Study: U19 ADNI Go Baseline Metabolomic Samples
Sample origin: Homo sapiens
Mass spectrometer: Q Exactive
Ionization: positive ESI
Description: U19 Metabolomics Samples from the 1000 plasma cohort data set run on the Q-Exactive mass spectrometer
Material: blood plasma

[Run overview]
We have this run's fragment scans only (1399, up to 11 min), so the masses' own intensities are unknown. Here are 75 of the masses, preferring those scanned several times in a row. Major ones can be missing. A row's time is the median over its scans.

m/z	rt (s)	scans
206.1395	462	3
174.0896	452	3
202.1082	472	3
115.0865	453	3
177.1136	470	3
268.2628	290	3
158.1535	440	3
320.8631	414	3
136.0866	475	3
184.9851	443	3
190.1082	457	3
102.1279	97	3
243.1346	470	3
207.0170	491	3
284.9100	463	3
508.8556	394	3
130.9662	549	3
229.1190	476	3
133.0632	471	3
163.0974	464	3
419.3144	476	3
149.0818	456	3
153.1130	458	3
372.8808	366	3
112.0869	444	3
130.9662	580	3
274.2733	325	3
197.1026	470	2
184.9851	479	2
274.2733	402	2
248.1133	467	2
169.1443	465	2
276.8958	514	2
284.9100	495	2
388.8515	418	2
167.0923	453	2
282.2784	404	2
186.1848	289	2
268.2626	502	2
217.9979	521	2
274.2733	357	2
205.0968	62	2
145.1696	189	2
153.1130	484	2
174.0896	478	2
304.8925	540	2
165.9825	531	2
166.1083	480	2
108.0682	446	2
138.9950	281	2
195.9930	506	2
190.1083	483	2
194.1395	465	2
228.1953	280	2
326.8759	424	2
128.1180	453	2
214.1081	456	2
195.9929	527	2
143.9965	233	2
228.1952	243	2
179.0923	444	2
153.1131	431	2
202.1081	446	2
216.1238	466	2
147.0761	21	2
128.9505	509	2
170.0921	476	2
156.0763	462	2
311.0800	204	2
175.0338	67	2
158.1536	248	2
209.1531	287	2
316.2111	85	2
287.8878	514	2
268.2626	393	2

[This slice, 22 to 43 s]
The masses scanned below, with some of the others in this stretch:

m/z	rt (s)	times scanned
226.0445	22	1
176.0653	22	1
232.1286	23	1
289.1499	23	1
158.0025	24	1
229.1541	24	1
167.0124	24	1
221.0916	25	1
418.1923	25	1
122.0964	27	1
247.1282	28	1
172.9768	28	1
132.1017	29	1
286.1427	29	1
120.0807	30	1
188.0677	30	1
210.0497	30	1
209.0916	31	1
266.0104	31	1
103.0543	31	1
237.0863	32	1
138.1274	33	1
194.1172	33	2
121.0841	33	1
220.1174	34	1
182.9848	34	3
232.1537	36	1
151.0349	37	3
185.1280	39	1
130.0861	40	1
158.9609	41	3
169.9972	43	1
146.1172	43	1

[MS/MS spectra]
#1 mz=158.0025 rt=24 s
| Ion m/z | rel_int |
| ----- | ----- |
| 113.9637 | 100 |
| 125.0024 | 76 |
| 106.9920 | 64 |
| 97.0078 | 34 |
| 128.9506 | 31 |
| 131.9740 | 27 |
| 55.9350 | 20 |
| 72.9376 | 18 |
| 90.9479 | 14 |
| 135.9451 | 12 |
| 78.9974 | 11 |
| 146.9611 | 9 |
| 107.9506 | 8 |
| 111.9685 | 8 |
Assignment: Reads as inorganic or metal-containing ion. A better scan would help confirm this.

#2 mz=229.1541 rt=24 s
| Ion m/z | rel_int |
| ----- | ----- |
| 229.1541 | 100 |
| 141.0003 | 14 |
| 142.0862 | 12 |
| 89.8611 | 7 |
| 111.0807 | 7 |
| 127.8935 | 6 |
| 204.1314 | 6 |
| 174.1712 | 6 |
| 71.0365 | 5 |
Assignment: Composition C11H21N2O3+; not identified further. A better scan would help confirm this.

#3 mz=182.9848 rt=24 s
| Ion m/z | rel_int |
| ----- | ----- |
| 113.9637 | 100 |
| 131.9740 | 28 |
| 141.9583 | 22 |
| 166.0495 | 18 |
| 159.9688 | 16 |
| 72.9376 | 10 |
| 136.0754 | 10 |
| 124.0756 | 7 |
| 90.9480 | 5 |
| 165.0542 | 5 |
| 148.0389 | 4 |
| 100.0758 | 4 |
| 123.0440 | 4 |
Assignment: Reads as inorganic or metal-containing ion.

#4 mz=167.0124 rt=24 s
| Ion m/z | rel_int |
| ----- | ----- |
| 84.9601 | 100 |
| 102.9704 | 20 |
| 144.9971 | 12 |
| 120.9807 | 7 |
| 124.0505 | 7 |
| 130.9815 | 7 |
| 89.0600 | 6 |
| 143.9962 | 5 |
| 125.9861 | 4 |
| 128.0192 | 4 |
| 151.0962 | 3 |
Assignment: Reads as inorganic or metal-containing ion.

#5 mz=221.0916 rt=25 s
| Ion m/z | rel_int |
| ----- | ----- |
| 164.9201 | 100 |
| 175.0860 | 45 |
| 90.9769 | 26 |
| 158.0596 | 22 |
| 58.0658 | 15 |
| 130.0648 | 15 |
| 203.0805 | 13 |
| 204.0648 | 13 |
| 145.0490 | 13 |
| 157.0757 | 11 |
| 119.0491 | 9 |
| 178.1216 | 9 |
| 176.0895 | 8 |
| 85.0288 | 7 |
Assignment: Neutral losses: NH3 to 204.0648, H2O to 203.0805, CH2O2 to 175.0860, CH2O2 + H2O to 157.0757. Likely formula C11H12N2O3 ([M+H]+, ion C11H13N2O3+). Much of the strong signal is not assigned to this ion.

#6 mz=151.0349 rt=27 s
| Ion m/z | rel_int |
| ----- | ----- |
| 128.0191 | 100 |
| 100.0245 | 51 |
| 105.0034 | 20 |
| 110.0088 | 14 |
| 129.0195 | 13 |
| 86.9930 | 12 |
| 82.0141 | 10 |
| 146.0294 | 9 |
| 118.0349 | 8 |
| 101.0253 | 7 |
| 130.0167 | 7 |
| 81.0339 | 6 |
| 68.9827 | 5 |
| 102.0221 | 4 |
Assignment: Probably not a sample metabolite as such: magnesium adduct ion, MgC5H7N2O2+.

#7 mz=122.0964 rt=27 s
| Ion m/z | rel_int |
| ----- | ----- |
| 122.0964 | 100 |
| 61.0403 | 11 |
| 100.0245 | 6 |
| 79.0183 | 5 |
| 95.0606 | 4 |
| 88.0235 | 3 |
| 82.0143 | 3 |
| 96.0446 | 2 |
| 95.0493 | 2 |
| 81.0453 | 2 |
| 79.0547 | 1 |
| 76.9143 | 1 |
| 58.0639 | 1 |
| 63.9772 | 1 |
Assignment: Ion formula probably C8H12N+. A better scan would help confirm this.

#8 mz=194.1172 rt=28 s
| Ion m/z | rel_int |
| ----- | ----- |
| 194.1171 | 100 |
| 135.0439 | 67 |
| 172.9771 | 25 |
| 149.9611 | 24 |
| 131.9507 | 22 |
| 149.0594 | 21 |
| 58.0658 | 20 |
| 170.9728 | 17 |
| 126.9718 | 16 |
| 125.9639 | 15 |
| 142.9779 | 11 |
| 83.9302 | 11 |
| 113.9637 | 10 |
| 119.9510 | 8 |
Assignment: Neutral losses: C2H7N to 149.0594, C3H9N to 135.0439. Composition C11H16NO2+; not identified further. A better scan would help confirm this.

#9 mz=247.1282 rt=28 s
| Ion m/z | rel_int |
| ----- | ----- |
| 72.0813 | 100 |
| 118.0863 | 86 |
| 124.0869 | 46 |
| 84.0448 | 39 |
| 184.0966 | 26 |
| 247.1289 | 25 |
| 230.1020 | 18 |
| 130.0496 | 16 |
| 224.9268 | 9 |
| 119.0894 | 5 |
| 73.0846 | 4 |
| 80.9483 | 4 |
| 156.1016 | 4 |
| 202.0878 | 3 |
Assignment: Neutral losses: NH3 to 230.1020, C5H7NO3 to 118.0863. [M+H]+ of C10H18N2O5; best candidate, uncertain: gamma-glutamylvaline, CC(C)C(NC(=O)CCC(N)C(=O)O)C(=O)O.
Possible structures for C10H18N2O5 [M+H]+ (probability):
gamma-glutamylvaline, CC(C)C(NC(=O)CCC(N)C(=O)O)C(=O)O (0.69)
2-amino-5-[[(1S)-1-carboxybutyl]amino]-5-oxopentanoic acid, CCCC(NC(=O)CCC(N)C(=O)O)C(=O)O (0.04)
other (0.27)

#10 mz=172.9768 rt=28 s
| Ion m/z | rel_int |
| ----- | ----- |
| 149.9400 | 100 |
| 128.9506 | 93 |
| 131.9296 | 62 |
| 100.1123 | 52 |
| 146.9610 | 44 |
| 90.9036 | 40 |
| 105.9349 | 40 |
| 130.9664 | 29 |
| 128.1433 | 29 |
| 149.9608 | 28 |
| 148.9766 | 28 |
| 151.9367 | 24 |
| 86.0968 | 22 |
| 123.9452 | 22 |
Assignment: Reads as inorganic or metal-containing ion.

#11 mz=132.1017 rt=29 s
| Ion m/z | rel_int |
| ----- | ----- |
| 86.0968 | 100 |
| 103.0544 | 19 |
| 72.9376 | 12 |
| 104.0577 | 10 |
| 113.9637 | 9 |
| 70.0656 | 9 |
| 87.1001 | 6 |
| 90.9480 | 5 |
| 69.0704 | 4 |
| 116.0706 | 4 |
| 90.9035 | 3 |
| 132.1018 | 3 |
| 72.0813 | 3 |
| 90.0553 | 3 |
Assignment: Neutral losses: CH2O2 to 86.0968. [M+H]+ of C6H13NO2; a weak lead is Leucine, CC(C)CC(N)C(=O)O or something close to it.

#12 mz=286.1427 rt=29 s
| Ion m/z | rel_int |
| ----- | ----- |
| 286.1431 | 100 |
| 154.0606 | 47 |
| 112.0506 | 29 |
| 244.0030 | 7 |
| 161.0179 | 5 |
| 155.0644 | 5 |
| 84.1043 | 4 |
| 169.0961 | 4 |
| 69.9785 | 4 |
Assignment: Fragments with one fitting formula: 112.0506 C4H6N3O+. No formula scored well. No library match.

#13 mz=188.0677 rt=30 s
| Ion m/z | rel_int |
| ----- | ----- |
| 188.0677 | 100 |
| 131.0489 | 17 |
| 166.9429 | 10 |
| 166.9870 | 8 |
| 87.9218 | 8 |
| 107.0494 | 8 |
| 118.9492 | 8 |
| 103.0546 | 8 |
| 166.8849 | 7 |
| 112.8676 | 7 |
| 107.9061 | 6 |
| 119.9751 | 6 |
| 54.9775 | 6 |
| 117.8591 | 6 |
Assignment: Ion formula probably C9H11NNaO2+. A better scan would help confirm this.

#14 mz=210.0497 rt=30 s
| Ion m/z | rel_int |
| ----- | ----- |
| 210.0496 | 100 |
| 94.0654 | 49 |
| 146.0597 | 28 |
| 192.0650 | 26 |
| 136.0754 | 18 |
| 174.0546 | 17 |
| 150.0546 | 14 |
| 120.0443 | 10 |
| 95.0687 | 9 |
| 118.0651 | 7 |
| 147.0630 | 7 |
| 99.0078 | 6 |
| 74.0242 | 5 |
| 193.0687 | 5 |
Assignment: Fragments with one fitting formula: 99.0078 C4H3O3+. No formula scored well. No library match.

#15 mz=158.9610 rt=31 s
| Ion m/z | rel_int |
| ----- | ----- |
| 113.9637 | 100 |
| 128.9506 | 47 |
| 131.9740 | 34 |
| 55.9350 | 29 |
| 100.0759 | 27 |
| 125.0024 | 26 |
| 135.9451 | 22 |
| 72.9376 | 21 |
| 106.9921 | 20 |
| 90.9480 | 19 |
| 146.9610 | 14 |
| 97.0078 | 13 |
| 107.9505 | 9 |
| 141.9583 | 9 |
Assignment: Reads as inorganic or metal-containing ion.

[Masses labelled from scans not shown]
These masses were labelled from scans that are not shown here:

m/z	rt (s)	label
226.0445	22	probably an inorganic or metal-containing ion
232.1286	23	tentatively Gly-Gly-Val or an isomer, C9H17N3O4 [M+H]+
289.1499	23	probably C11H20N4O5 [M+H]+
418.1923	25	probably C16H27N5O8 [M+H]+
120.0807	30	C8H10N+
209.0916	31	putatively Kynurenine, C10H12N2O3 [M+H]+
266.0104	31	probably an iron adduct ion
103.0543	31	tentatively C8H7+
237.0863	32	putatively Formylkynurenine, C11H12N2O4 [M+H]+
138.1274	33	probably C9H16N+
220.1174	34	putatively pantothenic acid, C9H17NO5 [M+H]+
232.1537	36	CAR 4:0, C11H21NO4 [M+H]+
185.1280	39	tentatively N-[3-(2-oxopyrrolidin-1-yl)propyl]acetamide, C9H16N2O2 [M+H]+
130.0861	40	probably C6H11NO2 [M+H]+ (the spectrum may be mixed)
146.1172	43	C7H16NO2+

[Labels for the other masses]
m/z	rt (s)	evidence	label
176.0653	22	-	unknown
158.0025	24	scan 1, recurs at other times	probably an inorganic or metal-containing ion (perhaps background, or a peak's tail)
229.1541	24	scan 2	probably C11H21N2O3+
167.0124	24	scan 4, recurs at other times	probably an inorganic or metal-containing ion (perhaps background, or a peak's tail)
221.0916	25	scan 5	probably C11H12N2O3 [M+H]+ (the spectrum may be mixed)
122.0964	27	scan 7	tentatively C8H12N+
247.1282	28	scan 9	tentatively gamma-glutamylvaline, C10H18N2O5 [M+H]+
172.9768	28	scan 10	probably an inorganic or metal-containing ion
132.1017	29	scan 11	tentatively Leucine or an isomer, C6H13NO2 [M+H]+
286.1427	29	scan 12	unknown
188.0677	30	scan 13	tentatively C9H11NNaO2+
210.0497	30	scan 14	unknown
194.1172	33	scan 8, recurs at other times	probably C11H16NO2+ (perhaps background, or a peak's tail)
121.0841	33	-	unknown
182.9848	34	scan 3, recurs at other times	probably an inorganic or metal-containing ion (perhaps background, or a peak's tail)
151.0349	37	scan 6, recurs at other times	probably a magnesium adduct ion (perhaps background, or a peak's tail)
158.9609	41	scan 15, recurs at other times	probably an inorganic or metal-containing ion (perhaps background, or a peak's tail)
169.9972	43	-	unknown